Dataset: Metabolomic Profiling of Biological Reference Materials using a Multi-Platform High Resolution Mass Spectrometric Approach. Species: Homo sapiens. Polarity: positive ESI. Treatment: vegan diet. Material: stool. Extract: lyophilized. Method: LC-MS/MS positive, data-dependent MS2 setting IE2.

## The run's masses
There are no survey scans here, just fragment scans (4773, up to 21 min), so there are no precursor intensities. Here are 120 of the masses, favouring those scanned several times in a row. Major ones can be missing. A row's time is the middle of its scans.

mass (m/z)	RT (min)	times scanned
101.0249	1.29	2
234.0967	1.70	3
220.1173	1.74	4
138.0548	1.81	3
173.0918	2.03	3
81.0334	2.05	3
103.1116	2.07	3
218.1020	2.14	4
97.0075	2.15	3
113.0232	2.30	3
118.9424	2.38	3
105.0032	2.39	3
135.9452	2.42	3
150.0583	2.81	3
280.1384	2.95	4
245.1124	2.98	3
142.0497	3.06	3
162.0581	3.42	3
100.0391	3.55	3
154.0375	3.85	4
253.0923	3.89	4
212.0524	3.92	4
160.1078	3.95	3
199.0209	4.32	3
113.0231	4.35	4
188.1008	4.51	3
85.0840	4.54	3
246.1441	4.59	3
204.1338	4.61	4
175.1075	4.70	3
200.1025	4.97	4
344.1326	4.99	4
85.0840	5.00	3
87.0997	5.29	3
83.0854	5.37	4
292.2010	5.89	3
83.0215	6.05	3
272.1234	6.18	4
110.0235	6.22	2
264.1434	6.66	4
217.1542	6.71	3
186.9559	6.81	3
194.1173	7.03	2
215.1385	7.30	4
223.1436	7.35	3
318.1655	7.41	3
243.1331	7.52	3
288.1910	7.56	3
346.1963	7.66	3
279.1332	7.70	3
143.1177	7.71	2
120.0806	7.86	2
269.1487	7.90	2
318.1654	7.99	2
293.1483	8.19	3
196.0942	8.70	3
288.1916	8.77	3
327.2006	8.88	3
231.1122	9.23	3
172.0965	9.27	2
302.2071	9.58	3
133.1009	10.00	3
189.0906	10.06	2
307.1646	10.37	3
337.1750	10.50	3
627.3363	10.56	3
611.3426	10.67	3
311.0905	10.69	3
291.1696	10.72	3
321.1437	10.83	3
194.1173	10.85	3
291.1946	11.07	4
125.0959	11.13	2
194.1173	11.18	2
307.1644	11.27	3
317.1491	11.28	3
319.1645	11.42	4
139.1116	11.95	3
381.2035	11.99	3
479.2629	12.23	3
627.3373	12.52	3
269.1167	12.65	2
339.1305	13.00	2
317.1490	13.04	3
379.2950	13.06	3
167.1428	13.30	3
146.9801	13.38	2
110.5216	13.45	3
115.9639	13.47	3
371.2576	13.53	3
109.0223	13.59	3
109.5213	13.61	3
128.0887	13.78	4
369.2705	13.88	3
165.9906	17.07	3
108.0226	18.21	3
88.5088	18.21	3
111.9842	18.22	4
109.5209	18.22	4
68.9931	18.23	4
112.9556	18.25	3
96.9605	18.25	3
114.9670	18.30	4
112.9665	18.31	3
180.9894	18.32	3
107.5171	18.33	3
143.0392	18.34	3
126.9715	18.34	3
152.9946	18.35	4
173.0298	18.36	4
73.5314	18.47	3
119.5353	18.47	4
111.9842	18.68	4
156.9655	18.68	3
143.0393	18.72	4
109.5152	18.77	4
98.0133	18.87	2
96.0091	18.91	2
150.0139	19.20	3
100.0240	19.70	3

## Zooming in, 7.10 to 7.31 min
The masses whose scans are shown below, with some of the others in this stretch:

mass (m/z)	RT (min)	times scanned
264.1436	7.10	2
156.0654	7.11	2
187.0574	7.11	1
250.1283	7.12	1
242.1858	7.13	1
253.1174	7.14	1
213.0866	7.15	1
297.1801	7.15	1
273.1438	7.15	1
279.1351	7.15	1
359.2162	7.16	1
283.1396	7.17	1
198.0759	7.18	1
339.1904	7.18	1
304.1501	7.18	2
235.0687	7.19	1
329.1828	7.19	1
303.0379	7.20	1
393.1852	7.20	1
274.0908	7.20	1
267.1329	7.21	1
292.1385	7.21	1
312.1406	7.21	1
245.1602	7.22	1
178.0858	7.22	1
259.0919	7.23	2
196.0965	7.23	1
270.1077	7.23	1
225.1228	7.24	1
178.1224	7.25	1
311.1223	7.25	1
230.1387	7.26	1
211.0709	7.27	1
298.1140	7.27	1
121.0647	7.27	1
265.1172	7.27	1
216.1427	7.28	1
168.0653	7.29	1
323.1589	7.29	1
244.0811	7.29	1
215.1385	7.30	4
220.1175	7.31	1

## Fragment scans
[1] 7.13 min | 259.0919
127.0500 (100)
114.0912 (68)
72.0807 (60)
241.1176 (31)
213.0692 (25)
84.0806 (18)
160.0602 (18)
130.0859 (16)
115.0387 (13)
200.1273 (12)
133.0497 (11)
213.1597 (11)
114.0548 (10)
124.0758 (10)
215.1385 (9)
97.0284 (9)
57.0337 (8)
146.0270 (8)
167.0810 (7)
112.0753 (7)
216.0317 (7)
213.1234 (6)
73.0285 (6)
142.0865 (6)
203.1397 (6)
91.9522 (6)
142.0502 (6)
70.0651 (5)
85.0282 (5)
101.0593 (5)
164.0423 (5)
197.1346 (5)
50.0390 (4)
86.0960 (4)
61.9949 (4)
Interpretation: C10H15N2O6+; most likely C10H14N2O6 as [M+H]+. No structure assigned.
Assigned peaks:
167.0810 C8H11N2O2+ loss of C2H4O4
160.0602 C6H10NO4+ loss of C4H5NO2
142.0865 C7H12NO2+ loss of C3H3NO4
142.0502 C6H8NO3+ loss of C4H7NO3
133.0497 C5H9O4+ loss of C5H6N2O2
130.0859 C6H12NO2+ loss of C4H3NO4
127.0500 C5H7N2O2+ loss of C5H8O4
124.0758 C7H10NO+ loss of C3H5NO5
115.0387 C5H7O3+ loss of C5H8N2O3
114.0912 C6H12NO+ loss of C4H3NO5
114.0548 C5H8NO2+ loss of C5H7NO4
112.0753 C6H10NO+ loss of C4H5NO5
101.0593 C5H9O2+ loss of C5H6N2O4
97.0284 C5H5O2+ loss of C5H10N2O4
86.0960 C5H12N+ loss of C5H3NO6
85.0282 C4H5O2+ loss of C6H10N2O4
84.0806 C5H10N+ loss of C5H5NO6
73.0285 C3H5O2+ loss of C7H10N2O4
72.0807 C4H10N+ loss of C6H5NO6
70.0651 C4H8N+ loss of C6H7NO6
57.0337 C3H5O+

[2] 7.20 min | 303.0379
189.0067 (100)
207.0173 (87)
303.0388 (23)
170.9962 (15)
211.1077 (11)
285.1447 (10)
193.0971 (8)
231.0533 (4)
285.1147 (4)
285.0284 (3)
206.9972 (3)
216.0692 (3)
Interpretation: Reads as metal adduct ion.

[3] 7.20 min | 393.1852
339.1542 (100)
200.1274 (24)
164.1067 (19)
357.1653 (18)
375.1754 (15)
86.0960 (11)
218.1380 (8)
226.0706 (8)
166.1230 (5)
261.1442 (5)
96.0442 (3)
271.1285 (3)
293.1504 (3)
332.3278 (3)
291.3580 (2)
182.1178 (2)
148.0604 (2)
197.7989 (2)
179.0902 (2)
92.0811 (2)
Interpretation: Ion formula probably C16H29N2O9+.
Assigned peaks:
375.1754 C16H27N2O8+ loss of H2O
357.1653 C16H25N2O7+ loss of 2 H2O
339.1542 C16H23N2O6+ loss of 3 H2O
261.1442 C11H21N2O5+ loss of C5H8O4
218.1380 C10H20NO4+ loss of C6H9NO5
200.1274 C10H18NO3+ loss of C6H11NO6
166.1230 C10H16NO+
164.1067 C10H14NO+
86.0960 C5H12N+
Structure candidates for C16H28N2O9 [M+H]+, most likely first:
0.12 CC(C)CC(NCC1(O)OCC(O)C1O)C(=O)NC(CCC(=O)O)C(=O)O (in silico)
0.88 not listed

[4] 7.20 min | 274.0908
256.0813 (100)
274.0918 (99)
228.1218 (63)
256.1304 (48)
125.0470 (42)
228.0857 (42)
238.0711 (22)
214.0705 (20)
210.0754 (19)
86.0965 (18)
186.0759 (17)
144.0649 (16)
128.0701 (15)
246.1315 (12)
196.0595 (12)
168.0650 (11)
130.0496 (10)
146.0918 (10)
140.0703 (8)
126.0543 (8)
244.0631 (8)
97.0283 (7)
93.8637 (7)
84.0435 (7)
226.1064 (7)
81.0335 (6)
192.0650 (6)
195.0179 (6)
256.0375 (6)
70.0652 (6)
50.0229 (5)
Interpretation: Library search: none. Formula: undetermined. Losses from the precursor: H2O to 256.0813, CH2O2 to 228.0857, C2H4O2 to 214.0705, CH2O2 + H2O to 210.0754. Small ions: 168.0650 C8H10NO3+, 144.0649 C6H10NO3+, 140.0703 C7H10NO2+, 130.0496 C5H8NO3+, 128.0701 C6H10NO2+, 97.0283 C5H5O2+, 86.0965 C5H12N+, 81.0335 C5H5O+, 70.0652 C4H8N+.

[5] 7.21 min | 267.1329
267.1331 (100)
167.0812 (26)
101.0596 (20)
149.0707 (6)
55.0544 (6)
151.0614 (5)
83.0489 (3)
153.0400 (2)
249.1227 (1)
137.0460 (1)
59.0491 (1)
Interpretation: Ion formula probably C13H19N2O4+.
Assigned peaks:
267.1331 C13H19N2O4+ (precursor)
249.1227 C13H17N2O3+ loss of H2O
167.0812 C8H11N2O2+ loss of C5H8O2
149.0707 C8H9N2O+ loss of C5H10O3
101.0596 C5H9O2+ loss of C8H10N2O2
83.0489 C5H7O+ loss of C8H12N2O3
55.0544 C4H7+

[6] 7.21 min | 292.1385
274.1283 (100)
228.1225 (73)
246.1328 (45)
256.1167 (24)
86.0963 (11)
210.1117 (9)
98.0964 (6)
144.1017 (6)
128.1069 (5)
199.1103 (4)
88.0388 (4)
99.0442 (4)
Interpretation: C12H22NO7+; most likely C12H21NO7 as [M+H]+. No structure assigned.
Assigned peaks:
274.1283 C12H20NO6+ loss of H2O
256.1167 C12H18NO5+ loss of 2 H2O
246.1328 C11H20NO5+ loss of CH2O2
228.1225 C11H18NO4+ loss of CH2O2 + H2O
210.1117 C11H16NO3+
144.1017 C7H14NO2+ loss of C5H8O5
128.1069 C7H14NO+ loss of C5H8O6
98.0964 C6H12N+ loss of C6H10O7
86.0963 C5H12N+

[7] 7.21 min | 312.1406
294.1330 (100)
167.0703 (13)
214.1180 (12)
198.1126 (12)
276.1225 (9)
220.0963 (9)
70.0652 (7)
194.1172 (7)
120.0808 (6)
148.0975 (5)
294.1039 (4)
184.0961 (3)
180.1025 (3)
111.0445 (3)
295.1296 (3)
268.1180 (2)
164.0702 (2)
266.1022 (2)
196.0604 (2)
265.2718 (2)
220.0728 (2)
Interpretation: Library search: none. Formula: undetermined. Small ions: 120.0808 C8H10N+, 70.0652 C4H8N+.

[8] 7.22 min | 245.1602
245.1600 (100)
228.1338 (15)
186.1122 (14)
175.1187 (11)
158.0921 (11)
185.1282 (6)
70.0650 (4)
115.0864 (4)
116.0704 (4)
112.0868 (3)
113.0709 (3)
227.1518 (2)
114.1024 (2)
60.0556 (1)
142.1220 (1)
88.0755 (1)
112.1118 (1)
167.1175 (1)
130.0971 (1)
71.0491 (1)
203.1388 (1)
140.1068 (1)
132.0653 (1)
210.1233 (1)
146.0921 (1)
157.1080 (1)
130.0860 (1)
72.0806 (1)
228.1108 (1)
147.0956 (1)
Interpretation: C10H21N4O3+; most likely C10H20N4O3 as [M+H]+. No structure assigned.
Assigned peaks:
245.1600 C10H21N4O3+ (precursor)
228.1338 C10H18N3O3+ loss of NH3
203.1388 C9H19N2O3+ loss of CH2N2
186.1122 C9H16NO3+ loss of CH5N3
185.1282 C9H17N2O2+ loss of CH4N2O
175.1187 C6H15N4O2+ loss of C4H6O
167.1175 C9H15N2O+ loss of CH6N2O2
158.0921 C6H12N3O2+ loss of C4H9NO
142.1220 C8H16NO+ loss of C2H5N3O2
140.1068 C8H14NO+ loss of C2H7N3O2
132.0653 C5H10NO3+ loss of C5H11N3
130.0971 C5H12N3O+ loss of C5H9NO2
116.0704 C5H10NO2+ loss of C5H11N3O
115.0864 C5H11N2O+ loss of C5H10N2O2
114.1024 C5H12N3+ loss of C5H9NO3
113.0709 C5H9N2O+ loss of C5H12N2O2
112.1118 C7H14N+ loss of C3H7N3O3
112.0868 C5H10N3+ loss of C5H11NO3
88.0755 C4H10NO+ loss of C6H11N3O2
71.0491 C4H7O+ loss of C6H14N4O2
70.0650 C4H8N+ loss of C6H13N3O3
Structure candidates for C10H20N4O3 [M+H]+, most likely first:
0.11 C4:0 N-Acyl Arginine, CCCC(=O)NC(CCCNC(=N)N)C(=O)O (in silico)
0.89 not listed

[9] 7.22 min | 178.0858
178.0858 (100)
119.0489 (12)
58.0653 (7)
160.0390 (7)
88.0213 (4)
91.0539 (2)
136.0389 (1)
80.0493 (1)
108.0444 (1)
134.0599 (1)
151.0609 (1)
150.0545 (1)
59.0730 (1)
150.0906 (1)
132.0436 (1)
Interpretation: Ion formula C10H12NO2+; adduct and structure open.
Assigned peaks:
178.0858 C10H12NO2+ (precursor)
150.0906 C9H12NO+ loss of CO
150.0545 C8H8NO2+ loss of C2H4
136.0389 C7H6NO2+ loss of C3H6
134.0599 C8H8NO+ loss of C2H4O
132.0436 C8H6NO+ loss of C2H6O
119.0489 C8H7O+ loss of C2H5NO
108.0444 C6H6NO+ loss of C4H6O
91.0539 C7H7+ loss of C3H5NO2
80.0493 C5H6N+ loss of C5H6O2
58.0653 C3H8N+ loss of C7H4O2
Structure candidates for C10H13NO3 [M+H-H2O]+, most likely first:
0.18 N-Acetyldopamine, CC(=O)NCCc1ccc(O)c(O)c1
0.82 not listed

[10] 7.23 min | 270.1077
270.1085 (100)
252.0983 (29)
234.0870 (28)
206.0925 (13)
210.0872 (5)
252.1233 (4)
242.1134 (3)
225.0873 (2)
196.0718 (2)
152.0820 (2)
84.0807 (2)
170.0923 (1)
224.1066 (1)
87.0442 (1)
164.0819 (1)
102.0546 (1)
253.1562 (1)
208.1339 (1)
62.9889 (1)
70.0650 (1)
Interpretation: C11H16N3O5+; most likely C11H15N3O5 as [M+H]+. No structure assigned. Likely class: Carboxylic acids and derivatives.
Assigned peaks:
270.1085 C11H16N3O5+ (precursor)
252.0983 C11H14N3O4+ loss of H2O
242.1134 C10H16N3O4+ loss of CO
234.0870 C11H12N3O3+ loss of 2 H2O
225.0873 C10H13N2O4+ loss of CH3NO
210.0872 C9H12N3O3+ loss of C2H4O2
206.0925 C10H12N3O2+ loss of CH2O2 + H2O
196.0718 C8H10N3O3+ loss of C3H6O2
170.0923 C7H12N3O2+ loss of C4H4O3
152.0820 C7H10N3O+ loss of C4H6O4
87.0442 C4H7O2+ loss of C7H9N3O3
84.0807 C5H10N+ loss of C6H6N2O5

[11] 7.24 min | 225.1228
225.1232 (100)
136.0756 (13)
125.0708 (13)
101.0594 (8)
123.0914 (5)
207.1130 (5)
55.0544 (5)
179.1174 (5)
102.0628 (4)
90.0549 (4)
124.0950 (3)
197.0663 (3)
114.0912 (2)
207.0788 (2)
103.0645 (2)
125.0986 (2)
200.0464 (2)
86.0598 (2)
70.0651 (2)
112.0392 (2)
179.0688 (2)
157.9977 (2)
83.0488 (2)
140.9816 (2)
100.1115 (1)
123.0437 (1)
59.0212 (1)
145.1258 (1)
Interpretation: Ion formula C11H17N2O3+; adduct and structure open.
Assigned peaks:
225.1232 C11H17N2O3+ (precursor)
207.1130 C11H15N2O2+ loss of H2O
179.1174 C10H15N2O+ loss of CH2O2
136.0756 C8H10NO+ loss of C3H7NO2
125.0708 C6H9N2O+ loss of C5H8O2
123.0914 C7H11N2+ loss of C4H6O3
123.0437 C7H7O2+ loss of C4H10N2O
114.0912 C6H12NO+ loss of C5H5NO2
112.0392 C5H6NO2+ loss of C6H11NO
101.0594 C5H9O2+ loss of C6H8N2O
100.1115 C6H14N+ loss of C5H3NO3
90.0549 C3H8NO2+ loss of C8H9NO
86.0598 C4H8NO+ loss of C7H9NO2
83.0488 C5H7O+ loss of C6H10N2O2
70.0651 C4H8N+ loss of C7H9NO3
55.0544 C4H7+ loss of C7H10N2O3

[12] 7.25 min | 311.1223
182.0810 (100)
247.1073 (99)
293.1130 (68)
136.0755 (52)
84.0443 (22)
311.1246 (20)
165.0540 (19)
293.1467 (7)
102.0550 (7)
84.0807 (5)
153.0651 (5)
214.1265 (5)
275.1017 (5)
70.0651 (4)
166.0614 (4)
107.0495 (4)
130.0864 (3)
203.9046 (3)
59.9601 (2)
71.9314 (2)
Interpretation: C14H18N2O6, [M+H]+: alpha-Glutamyl-Tyrosine or an isomer (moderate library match). NC(CCC(=O)O)C(O)=NC(Cc1ccc(O)cc1)C(=O)O.
Assigned peaks:
311.1246 C14H19N2O6+ (precursor)
293.1130 C14H17N2O5+ loss of H2O
247.1073 C13H15N2O3+ loss of CH2O2 + H2O
182.0810 C9H12NO3+ loss of C5H7NO3
165.0540 C9H9O3+ loss of C5H10N2O3
153.0651 C7H9N2O2+ loss of C7H10O4
136.0755 C8H10NO+ loss of C6H9NO5
102.0550 C4H8NO2+
84.0443 C4H6NO+

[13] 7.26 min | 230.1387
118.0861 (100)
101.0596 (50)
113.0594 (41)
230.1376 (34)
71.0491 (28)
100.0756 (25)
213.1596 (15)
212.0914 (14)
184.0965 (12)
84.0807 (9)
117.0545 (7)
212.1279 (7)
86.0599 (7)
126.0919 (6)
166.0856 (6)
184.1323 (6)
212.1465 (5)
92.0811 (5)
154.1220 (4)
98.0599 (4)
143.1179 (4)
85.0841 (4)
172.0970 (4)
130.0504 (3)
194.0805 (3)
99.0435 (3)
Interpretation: C11H20NO4+; most likely C11H19NO4 as [M+H]+. No structure assigned. Likely class: Carboxylic acids and derivatives.
Assigned peaks:
230.1376 C11H20NO4+ (precursor)
212.1279 C11H18NO3+ loss of H2O
184.1323 C10H18NO2+ loss of CH2O2
184.0965 C9H14NO3+ loss of C2H6O
166.0856 C9H12NO2+
154.1220 C9H16NO+ loss of C2H4O3
126.0919 C7H12NO+ loss of C4H8O3
118.0861 C5H12NO2+ loss of C6H8O2
117.0545 C5H9O3+ loss of C6H11NO
113.0594 C6H9O2+ loss of C5H11NO2
101.0596 C5H9O2+ loss of C6H11NO2
100.0756 C5H10NO+ loss of C6H10O3
98.0599 C5H8NO+ loss of C6H12O3
86.0599 C4H8NO+ loss of C7H12O3
84.0807 C5H10N+ loss of C6H10O4
71.0491 C4H7O+ loss of C7H13NO3
Structure candidates for C11H19NO4 [M+H]+, most likely first:
0.14 3-methyl-2-(5-oxohexanoylamino)butanoic acid, CC(=O)CCCC(=O)NC(C(=O)O)C(C)C
0.05 CCCC(=O)CC(=O)NC(C(=O)O)C(C)C (in silico)
0.81 not listed

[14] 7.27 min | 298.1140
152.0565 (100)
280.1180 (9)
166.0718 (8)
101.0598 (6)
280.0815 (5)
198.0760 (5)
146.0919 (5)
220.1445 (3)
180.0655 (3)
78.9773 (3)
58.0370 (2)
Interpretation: Ion formula C11H16N5O5+; adduct and structure open.
Assigned peaks:
198.0760 C9H12NO4+ loss of C2H4N4O
166.0718 C6H8N5O+ loss of C5H8O4
152.0565 C5H6N5O+ loss of C6H10O4
146.0919 C5H12N3O2+ loss of C6H4N2O3
101.0598 C5H9O2+ loss of C6H7N5O3

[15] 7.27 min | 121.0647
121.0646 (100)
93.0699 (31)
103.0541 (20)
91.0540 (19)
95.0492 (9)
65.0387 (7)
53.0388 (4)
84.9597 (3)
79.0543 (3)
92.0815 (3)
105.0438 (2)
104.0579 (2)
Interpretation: Ion formula C8H9O+; adduct and structure open.
Assigned peaks:
121.0646 C8H9O+ (precursor)
103.0541 C8H7+ loss of H2O
95.0492 C6H7O+ loss of C2H2
93.0699 C7H9+ loss of CO
91.0540 C7H7+ loss of CH2O
79.0543 C6H7+ loss of C2H2O
65.0387 C5H5+ loss of C3H4O
53.0388 C4H5+ loss of C4H4O

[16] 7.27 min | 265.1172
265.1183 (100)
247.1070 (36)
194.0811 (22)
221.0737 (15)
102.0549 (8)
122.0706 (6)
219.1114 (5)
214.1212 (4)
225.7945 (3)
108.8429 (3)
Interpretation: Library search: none. Formula: undetermined. Losses from the precursor: H2O to 247.1070, CH2O2 to 219.1114. Small ions: 122.0706 C6H8N3+, 102.0549 C4H8NO2+.

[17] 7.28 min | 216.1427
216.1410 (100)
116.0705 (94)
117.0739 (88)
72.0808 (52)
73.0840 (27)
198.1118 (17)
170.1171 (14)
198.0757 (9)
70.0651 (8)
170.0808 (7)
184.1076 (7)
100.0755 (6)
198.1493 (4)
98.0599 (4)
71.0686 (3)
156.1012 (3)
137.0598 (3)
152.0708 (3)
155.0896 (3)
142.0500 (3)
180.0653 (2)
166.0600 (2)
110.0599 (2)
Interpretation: Likely Valylproline, CC(C)C(N)C(=O)N1CCCC1C(=O)O or a close isomer (C10H18N2O3, [M+H]+). The selected precursor is its M+1 isotope peak.

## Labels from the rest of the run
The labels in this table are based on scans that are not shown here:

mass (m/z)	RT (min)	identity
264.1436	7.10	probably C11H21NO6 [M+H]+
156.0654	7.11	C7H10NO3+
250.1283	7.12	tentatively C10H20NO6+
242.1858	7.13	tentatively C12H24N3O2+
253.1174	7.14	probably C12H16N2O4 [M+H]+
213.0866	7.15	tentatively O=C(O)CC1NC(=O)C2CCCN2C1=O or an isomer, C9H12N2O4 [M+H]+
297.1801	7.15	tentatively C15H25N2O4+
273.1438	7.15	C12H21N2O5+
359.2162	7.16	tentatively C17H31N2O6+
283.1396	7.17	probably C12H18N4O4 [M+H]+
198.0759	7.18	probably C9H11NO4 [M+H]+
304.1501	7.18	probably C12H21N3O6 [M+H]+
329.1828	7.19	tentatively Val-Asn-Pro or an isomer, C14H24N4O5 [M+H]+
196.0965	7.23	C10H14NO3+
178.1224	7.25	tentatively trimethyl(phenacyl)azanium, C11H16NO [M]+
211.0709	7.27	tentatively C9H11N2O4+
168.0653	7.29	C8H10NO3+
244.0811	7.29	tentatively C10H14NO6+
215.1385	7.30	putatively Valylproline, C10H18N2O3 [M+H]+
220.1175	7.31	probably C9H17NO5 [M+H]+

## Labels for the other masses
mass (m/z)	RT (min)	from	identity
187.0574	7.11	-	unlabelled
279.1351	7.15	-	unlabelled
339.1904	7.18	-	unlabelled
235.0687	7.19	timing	probably [M+Na]+ of the molecule that gives 213.0866 (tentatively O=C(O)CC1NC(=O)C2CCCN2C1=O or an isomer)
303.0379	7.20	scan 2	probably a metal adduct ion
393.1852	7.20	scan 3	tentatively C16H29N2O9+
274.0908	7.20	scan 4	unlabelled
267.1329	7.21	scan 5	tentatively C13H19N2O4+
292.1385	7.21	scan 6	probably C12H21NO7 [M+H]+
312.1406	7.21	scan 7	unlabelled
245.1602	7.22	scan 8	probably C10H20N4O3 [M+H]+
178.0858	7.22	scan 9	C10H12NO2+
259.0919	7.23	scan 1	probably C10H14N2O6 [M+H]+
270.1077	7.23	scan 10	probably C11H15N3O5 [M+H]+
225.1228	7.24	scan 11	C11H17N2O3+
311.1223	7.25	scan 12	tentatively alpha-Glutamyl-Tyrosine or an isomer, C14H18N2O6 [M+H]+
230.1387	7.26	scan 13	probably C11H19NO4 [M+H]+
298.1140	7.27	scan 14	C11H16N5O5+
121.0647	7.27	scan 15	C8H9O+
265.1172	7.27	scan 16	unlabelled
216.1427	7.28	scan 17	perhaps an isotope peak of C10H19N2O3+
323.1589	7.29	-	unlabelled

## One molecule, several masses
- At 7.15 min, 2 masses probably come from one molecule, tentatively O=C(O)CC1NC(=O)C2CCCN2C1=O or an isomer (C9H12N2O4): 213.0866 [M+H]+ and 235.0687 [M+Na]+.